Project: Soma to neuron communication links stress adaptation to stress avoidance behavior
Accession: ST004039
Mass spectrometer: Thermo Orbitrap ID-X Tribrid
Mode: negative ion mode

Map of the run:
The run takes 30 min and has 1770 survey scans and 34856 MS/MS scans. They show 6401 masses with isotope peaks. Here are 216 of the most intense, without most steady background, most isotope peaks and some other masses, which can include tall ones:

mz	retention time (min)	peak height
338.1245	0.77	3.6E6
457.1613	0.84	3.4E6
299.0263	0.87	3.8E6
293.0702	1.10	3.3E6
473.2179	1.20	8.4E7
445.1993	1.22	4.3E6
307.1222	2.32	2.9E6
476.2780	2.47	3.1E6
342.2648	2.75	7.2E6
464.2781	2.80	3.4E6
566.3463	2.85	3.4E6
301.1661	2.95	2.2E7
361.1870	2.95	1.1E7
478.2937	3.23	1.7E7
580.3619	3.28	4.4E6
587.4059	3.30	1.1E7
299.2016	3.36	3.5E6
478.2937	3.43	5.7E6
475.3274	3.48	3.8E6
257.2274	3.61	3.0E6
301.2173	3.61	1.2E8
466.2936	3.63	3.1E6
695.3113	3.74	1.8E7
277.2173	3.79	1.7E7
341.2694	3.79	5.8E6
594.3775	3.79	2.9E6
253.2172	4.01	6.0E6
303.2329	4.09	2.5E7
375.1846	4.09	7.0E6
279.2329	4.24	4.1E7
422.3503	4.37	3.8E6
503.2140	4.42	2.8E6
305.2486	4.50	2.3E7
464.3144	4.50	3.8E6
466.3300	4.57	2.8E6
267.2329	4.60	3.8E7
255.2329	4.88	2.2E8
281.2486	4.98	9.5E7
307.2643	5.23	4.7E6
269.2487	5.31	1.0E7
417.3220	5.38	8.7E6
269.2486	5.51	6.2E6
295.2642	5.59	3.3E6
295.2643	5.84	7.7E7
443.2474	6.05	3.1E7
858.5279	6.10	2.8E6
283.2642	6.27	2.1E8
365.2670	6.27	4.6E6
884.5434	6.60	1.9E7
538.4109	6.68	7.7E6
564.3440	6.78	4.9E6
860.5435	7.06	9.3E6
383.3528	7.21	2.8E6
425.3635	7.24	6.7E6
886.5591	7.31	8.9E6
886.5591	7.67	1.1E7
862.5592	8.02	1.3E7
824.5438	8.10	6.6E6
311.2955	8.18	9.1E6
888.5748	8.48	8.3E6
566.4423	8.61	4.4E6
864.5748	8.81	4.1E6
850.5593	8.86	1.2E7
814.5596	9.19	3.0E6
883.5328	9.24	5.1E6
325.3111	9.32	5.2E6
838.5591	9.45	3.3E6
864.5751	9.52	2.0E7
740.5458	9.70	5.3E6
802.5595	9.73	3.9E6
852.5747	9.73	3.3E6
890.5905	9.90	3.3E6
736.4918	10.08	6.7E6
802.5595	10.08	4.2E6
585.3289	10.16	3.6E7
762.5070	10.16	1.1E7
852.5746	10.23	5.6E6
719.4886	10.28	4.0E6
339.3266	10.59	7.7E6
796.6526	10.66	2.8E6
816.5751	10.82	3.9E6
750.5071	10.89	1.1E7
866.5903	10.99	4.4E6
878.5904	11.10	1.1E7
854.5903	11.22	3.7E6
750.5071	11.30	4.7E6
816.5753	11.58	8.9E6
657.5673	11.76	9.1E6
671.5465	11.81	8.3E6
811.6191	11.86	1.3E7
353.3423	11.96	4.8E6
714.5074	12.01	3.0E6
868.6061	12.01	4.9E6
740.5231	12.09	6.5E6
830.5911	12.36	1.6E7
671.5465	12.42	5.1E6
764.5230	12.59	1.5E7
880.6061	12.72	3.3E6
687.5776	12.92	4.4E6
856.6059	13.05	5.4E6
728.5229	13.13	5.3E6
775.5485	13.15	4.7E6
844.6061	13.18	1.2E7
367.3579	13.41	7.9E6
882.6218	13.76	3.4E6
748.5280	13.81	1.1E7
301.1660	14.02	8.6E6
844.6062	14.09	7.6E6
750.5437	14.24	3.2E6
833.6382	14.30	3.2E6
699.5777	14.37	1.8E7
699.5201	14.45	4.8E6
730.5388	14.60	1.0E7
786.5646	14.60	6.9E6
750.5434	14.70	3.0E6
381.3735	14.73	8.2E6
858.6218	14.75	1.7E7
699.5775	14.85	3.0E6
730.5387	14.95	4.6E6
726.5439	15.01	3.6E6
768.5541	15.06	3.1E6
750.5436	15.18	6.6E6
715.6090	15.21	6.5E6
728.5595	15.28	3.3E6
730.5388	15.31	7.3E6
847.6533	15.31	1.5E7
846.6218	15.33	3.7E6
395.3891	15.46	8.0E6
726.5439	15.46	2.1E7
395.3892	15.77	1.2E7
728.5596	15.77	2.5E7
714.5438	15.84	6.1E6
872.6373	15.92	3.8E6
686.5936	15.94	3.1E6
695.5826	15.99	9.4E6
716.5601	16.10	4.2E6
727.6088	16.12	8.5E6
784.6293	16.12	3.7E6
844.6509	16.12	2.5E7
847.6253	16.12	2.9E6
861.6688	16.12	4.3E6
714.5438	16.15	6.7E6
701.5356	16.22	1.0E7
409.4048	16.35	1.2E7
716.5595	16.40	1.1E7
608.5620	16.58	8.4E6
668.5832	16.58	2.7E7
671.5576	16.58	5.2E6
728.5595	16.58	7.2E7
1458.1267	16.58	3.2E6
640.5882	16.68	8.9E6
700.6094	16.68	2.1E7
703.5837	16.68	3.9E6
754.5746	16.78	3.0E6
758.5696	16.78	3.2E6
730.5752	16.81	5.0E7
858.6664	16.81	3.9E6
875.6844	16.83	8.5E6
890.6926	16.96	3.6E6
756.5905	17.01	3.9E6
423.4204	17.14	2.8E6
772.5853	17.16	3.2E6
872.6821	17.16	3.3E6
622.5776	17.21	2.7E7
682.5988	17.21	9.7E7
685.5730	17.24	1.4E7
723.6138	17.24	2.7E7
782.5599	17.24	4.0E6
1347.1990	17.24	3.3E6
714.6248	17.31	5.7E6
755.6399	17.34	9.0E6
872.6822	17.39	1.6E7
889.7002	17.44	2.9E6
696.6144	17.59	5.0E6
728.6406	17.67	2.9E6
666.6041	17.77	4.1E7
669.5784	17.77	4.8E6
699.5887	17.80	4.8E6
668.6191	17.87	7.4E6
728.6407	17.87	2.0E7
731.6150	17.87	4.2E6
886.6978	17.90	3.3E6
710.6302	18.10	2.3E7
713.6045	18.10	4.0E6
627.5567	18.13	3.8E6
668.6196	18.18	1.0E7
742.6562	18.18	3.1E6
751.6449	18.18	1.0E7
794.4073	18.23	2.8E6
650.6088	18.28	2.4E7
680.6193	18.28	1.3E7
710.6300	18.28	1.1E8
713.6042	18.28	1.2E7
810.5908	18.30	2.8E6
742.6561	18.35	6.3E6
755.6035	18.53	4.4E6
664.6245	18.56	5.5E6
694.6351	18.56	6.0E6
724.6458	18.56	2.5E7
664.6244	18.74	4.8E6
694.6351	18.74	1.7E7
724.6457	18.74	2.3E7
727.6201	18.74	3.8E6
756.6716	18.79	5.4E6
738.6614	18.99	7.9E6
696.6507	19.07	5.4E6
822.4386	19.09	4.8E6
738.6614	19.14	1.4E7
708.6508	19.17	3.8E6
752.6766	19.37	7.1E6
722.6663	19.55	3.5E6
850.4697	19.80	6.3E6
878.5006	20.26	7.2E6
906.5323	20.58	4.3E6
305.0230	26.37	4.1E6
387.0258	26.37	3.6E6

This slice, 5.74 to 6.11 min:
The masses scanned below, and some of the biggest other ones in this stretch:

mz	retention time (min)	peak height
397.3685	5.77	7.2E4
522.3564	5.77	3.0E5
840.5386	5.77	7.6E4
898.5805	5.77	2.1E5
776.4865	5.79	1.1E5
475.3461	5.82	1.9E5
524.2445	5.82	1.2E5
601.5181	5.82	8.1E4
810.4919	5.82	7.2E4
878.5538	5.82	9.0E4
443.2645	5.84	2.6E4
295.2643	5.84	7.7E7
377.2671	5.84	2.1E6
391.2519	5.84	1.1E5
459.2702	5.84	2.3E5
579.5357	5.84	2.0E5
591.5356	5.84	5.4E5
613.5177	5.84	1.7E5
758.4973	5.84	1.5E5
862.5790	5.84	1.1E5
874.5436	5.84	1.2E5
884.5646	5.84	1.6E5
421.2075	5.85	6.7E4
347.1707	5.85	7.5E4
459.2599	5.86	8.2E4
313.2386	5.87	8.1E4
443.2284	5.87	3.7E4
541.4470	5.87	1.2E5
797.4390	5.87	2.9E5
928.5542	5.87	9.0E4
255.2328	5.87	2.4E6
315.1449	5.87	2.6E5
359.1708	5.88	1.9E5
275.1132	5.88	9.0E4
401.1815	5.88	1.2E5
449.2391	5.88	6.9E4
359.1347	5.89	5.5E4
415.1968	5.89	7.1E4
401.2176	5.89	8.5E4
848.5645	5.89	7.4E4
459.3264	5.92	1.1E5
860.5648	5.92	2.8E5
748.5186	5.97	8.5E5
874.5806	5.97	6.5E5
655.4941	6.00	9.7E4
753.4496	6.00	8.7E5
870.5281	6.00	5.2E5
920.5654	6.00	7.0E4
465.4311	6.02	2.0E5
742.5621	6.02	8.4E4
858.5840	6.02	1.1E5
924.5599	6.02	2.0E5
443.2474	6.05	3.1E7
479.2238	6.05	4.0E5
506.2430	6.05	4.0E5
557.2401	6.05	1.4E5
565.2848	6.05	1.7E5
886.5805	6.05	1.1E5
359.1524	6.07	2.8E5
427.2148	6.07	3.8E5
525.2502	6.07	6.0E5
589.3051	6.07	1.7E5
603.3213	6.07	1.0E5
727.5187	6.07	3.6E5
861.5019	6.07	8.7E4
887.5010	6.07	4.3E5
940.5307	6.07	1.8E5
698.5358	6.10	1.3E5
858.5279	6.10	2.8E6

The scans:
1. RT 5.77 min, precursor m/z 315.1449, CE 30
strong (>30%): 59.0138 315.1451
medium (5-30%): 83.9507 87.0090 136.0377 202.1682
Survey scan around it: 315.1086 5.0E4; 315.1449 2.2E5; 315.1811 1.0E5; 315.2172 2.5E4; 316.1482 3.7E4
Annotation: Tentative composition C15H23O7-. This scan alone may not settle the call. Estimated probability 0.90.
Fragment ions:
- 315.1451 C15H23O7- (precursor)
- 87.0090 C3H3O3-
- 59.0138 C2H3O2-

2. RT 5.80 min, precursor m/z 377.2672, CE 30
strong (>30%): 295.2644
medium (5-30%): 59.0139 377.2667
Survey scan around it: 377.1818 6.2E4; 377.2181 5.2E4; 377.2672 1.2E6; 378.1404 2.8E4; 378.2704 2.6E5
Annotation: The ion is C21H38NaO4-. Another ion of the same compound would help confirm this. Estimated probability 0.94.
Fragment ions:
- 377.2667 C21H38NaO4- (precursor)
- 295.2644 C19H35O2- (C2H3NaO2 lost)
- 59.0139 C2H3O2-

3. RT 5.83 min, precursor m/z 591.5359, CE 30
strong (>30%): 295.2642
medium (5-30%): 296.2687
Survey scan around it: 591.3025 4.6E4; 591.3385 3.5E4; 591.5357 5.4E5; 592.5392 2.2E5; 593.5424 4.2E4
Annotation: The ion is C38H71O4-. Estimated probability 0.91.
Fragment ions:
- 295.2642 C19H35O2-

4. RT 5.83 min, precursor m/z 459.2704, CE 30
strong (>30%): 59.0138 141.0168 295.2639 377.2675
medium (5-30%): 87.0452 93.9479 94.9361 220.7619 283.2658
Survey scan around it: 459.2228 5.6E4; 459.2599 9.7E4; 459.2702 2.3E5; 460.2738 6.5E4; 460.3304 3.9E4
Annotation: No formula scored well. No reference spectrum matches.

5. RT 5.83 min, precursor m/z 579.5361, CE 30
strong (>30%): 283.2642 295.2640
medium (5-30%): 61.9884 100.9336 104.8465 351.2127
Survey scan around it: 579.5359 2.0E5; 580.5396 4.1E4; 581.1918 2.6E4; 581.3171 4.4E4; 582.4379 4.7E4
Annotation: The ion is C37H71O4-. Estimated probability 0.99.
Fragment ions:
- 295.2640 C19H35O2-
- 283.2642 C18H35O2-

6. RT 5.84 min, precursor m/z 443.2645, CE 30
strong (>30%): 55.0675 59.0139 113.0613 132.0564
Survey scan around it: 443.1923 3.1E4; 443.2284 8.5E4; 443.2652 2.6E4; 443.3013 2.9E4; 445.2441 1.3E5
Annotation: Tentative composition C23H39O8-. Estimated probability 0.76. The spectrum may be mixed.
Fragment ions:
- 113.0613 C6H9O2-
- 59.0139 C2H3O2-

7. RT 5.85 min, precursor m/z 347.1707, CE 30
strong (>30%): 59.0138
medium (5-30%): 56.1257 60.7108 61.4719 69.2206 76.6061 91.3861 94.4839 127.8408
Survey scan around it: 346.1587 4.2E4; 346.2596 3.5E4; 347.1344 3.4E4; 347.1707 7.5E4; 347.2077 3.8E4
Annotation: The ion is C16H27O8-. This scan alone may not settle the call. Some main peaks are unassigned, so the spectrum may be mixed.

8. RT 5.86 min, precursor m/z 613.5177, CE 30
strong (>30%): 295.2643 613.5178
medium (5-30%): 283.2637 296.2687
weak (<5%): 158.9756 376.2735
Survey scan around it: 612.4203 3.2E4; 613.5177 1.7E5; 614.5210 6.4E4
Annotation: Tentative composition C38H70NaO4-. Another ion of the same compound would help confirm this. Estimated probability 0.89.
Fragment ions:
- 613.5178 C38H70NaO4- (precursor)
- 295.2643 C19H35O2-
- 283.2637 C18H35O2-

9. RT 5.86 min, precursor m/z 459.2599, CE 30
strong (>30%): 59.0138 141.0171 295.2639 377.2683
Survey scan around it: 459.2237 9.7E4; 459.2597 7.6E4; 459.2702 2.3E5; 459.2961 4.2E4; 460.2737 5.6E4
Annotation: Tentative composition C23H39O9-. Another ion of the same compound would help confirm this. Estimated probability 0.72. The spectrum may be mixed.
Fragment ions:
- 295.2639 C19H35O2-
- 59.0138 C2H3O2-

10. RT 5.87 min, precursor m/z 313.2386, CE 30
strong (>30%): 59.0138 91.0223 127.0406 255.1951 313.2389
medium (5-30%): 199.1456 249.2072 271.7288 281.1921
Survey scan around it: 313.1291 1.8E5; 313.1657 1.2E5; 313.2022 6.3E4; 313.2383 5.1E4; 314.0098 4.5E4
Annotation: Tentative composition C18H33O4-. This scan alone may not settle the call. Estimated probability 0.86. The spectrum may be mixed.
Fragment ions:
- 313.2389 C18H33O4- (precursor)
- 249.2072 C13H29O4- (C5H4 lost)
- 127.0406 C6H7O3-
- 59.0138 C2H3O2-

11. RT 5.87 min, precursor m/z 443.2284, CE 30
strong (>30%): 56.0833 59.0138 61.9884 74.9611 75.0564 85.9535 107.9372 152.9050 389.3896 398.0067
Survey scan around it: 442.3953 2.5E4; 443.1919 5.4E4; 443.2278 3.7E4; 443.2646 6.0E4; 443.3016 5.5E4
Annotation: Tentative composition C22H35O9-. Another ion of the same compound would help confirm this. Some main peaks are unassigned, so the spectrum may be mixed. The spectrum may be mixed.

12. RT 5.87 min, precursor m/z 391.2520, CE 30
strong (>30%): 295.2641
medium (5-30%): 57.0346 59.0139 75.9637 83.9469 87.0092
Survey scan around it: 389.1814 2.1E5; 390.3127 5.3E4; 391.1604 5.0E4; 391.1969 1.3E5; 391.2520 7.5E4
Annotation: Formula candidates: C20H39O5S- 0.47. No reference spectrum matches. The spectrum may be mixed.

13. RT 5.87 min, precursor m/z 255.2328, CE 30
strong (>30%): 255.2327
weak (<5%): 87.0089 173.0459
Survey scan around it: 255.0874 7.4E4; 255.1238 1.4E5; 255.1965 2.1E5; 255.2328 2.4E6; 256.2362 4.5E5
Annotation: Tentative composition C16H31O2-. This scan alone may not settle the call.

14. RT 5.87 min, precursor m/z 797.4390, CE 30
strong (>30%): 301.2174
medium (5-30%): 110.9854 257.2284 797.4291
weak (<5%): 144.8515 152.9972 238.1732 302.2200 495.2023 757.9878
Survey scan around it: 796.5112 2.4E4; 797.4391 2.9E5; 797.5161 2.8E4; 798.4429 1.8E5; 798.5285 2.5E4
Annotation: Tentative composition C45H66O10P-.
Fragment ions:
- 301.2174 C20H29O2-
- 257.2284 C19H29-
- 110.9854 CH4O4P-

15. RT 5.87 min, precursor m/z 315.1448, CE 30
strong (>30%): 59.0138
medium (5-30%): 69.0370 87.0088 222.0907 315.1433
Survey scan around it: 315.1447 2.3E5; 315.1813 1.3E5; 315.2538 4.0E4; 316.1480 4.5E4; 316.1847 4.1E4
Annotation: Tentative composition C15H23O7-. Estimated probability 0.83. The spectrum may be mixed.
Fragment ions:
- 315.1433 C15H23O7- (precursor)
- 222.0907 C12H14O4-•
- 87.0088 C3H3O3-
- 59.0138 C2H3O2-

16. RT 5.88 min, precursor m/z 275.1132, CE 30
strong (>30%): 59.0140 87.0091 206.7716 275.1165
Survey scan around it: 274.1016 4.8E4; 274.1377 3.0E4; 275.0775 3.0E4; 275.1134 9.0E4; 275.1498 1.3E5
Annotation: The ion is C12H19O7-. Estimated probability 0.91.
Fragment ions:
- 275.1165 C12H19O7- (precursor)
- 87.0091 C3H3O3-
- 59.0140 C2H3O2-

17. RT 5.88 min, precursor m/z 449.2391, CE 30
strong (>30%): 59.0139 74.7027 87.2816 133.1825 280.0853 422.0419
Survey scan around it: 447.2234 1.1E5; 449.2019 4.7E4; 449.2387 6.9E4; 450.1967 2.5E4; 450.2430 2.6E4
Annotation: The ion is C21H37O10-. Another ion of the same compound would help confirm this. Some main peaks are unassigned, so the spectrum may be mixed.

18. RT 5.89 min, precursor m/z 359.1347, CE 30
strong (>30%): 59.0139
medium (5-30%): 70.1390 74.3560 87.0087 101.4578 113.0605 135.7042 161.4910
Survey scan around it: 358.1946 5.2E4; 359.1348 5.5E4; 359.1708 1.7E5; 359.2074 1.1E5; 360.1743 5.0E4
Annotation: Tentative composition C16H23O9-. Estimated probability 0.83. The spectrum may be mixed.
Fragment ions:
- 113.0605 C6H9O2-
- 87.0087 C3H3O3-
- 59.0139 C2H3O2-

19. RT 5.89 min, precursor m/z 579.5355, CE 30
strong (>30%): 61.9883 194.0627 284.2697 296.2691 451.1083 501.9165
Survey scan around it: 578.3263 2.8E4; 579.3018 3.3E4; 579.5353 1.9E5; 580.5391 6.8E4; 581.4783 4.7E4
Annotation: The ion is C37H71O4-. This scan alone may not settle the call. Some main peaks are unassigned, so the spectrum may be mixed.

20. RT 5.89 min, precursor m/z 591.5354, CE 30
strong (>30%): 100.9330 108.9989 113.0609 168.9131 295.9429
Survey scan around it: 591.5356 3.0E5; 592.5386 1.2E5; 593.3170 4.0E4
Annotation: Tentative composition C38H71O4-. This scan alone may not settle the call. Some main peaks are unassigned, so the spectrum may be mixed.

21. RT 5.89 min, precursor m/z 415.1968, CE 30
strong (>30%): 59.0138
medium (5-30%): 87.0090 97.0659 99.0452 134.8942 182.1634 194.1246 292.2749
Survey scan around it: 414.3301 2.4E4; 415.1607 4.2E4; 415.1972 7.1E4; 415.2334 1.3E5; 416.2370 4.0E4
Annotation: The ion is C20H31O9-. This scan alone may not settle the call. Estimated probability 0.94. The spectrum may be mixed.
Fragment ions:
- 99.0452 C5H7O2-
- 97.0659 C6H9O-
- 87.0090 C3H3O3-
- 59.0138 C2H3O2-

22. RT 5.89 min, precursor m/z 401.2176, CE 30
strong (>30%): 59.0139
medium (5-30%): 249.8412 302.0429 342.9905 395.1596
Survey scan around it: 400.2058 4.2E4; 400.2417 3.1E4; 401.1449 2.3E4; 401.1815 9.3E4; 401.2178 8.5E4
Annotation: Tentative composition C20H33O8-. Estimated probability 0.89. The spectrum may be mixed.
Fragment ions:
- 59.0139 C2H3O2-

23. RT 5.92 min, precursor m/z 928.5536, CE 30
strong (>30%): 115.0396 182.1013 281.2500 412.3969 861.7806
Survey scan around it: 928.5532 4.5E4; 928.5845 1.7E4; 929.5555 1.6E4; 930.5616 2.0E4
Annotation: Tentative composition C46H84NNaO14P-. Another ion of the same compound would help confirm this.

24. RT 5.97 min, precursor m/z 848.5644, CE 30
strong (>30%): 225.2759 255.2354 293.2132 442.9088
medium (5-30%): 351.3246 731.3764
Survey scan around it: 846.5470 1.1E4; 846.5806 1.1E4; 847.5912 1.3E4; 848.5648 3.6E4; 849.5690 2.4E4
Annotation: Tentative composition C44H83NO12P-. This scan alone may not settle the call.

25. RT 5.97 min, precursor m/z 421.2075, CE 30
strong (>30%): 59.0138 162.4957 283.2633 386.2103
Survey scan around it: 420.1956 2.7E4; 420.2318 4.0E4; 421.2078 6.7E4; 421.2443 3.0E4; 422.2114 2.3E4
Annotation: Tentative composition C19H33O10-. Another ion of the same compound would help confirm this. Some main peaks are unassigned, so the spectrum may be mixed.

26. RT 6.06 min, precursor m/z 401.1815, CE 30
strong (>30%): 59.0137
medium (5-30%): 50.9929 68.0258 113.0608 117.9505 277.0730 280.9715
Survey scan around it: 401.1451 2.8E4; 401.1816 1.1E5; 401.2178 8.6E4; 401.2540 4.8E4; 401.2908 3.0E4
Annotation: The ion is C19H29O9-. This scan alone may not settle the call. Estimated probability 0.96. The spectrum may be mixed.
Fragment ions:
- 113.0608 C6H9O2-
- 59.0137 C2H3O2-

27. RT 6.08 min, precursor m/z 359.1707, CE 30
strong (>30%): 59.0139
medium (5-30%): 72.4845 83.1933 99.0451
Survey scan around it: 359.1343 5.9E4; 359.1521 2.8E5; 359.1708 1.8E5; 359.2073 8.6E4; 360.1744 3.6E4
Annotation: The ion is C17H27O8-. This scan alone may not settle the call. Estimated probability 0.97. The spectrum may be mixed.
Fragment ions:
- 99.0451 C5H7O2-
- 59.0139 C2H3O2-

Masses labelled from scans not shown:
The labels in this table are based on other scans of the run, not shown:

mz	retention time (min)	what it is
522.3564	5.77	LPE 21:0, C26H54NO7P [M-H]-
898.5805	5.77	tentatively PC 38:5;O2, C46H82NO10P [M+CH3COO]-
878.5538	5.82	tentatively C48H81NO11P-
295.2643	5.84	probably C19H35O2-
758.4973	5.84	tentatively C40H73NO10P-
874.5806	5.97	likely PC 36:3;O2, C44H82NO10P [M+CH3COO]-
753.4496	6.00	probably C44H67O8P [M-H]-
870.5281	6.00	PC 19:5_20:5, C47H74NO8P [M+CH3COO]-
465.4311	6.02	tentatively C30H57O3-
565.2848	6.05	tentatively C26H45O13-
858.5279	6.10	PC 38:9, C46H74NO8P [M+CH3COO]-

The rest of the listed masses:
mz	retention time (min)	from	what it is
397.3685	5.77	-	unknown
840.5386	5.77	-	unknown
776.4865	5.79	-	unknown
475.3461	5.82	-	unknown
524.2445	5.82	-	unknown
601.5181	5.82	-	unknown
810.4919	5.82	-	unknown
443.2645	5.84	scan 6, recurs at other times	tentatively C23H39O8- (the spectrum may be mixed) (perhaps background, or a peak's tail)
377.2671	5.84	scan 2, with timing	probably [M-H+CH3COONa]- of the molecule that gives 295.2643 (C19H36O2)
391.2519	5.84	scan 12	unknown
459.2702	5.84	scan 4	unknown
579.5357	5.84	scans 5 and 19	C37H71O4-
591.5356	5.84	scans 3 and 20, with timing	probably [2M-H]- of the molecule that gives 295.2643 (C19H36O2)
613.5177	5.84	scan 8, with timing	probably [2M+Na-2H]- of the molecule that gives 295.2643 (C19H36O2)
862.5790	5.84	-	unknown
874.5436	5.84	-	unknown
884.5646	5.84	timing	probably [M+HCOO]- of the molecule that gives 898.5805 (tentatively PC 38:5;O2)
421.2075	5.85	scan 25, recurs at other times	tentatively C19H33O10- (the spectrum may be mixed) (perhaps background, or a peak's tail)
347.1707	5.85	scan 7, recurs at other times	probably C16H27O8- (the spectrum may be mixed) (perhaps background, or a peak's tail)
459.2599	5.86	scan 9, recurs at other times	tentatively C23H39O9- (the spectrum may be mixed) (perhaps background, or a peak's tail)
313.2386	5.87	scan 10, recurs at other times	tentatively C18H33O4- (the spectrum may be mixed) (perhaps background, or a peak's tail)
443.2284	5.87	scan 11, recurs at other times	tentatively C22H35O9- (the spectrum may be mixed) (perhaps background, or a peak's tail)
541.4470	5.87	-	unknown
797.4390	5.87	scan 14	tentatively C45H66O10P-
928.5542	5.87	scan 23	tentatively C46H84NNaO14P-
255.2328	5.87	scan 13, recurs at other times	tentatively C16H31O2- (perhaps background, or a peak's tail)
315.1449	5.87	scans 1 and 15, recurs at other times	tentatively C15H23O7- (perhaps background, or a peak's tail)
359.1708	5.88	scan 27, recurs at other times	probably C17H27O8- (the spectrum may be mixed) (perhaps background, or a peak's tail)
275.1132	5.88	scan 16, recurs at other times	C12H19O7- (perhaps background, or a peak's tail)
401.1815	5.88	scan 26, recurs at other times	probably C19H29O9- (the spectrum may be mixed) (perhaps background, or a peak's tail)
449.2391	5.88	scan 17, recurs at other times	probably C21H37O10- (the spectrum may be mixed) (perhaps background, or a peak's tail)
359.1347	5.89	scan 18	tentatively C16H23O9- (the spectrum may be mixed)
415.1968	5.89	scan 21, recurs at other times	probably C20H31O9- (the spectrum may be mixed) (perhaps background, or a peak's tail)
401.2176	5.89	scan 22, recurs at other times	tentatively C20H33O8- (the spectrum may be mixed) (perhaps background, or a peak's tail)
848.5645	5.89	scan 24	tentatively C44H83NO12P-
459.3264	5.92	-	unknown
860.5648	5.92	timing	probably [M+HCOO]- of the molecule that gives 874.5806 (likely PC 36:3;O2)
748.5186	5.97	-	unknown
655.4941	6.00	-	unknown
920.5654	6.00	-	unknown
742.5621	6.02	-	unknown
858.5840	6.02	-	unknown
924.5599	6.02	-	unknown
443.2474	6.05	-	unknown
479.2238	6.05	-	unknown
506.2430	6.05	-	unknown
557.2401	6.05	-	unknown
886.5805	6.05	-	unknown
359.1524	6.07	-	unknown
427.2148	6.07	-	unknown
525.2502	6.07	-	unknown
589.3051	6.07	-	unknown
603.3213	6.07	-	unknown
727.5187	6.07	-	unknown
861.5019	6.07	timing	probably [M+NO3]- of the molecule that gives 858.5279 (PC 38:9)
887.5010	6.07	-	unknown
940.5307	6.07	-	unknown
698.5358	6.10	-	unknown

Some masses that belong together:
- At 5.77 min, 2 masses probably come from one molecule, tentatively PC 38:5;O2 (C46H82NO10P): 898.5805 [M+CH3COO]- and 884.5646 [M+HCOO]-.
- At 5.84 min, 4 masses probably come from one molecule, C19H36O2: 295.2643 [M-H]-, 377.2671 [M-H+CH3COONa]-, 591.5356 [2M-H]- and 613.5177 [2M+Na-2H]-.
- At 5.97 min, 2 masses probably come from one molecule, likely PC 36:3;O2 (C44H82NO10P): 874.5806 [M+CH3COO]- and 860.5648 [M+HCOO]-.
- At 6.10 min, 2 masses probably come from one molecule, PC 38:9 (C46H74NO8P): 858.5279 [M+CH3COO]- and 861.5019 [M+NO3]-.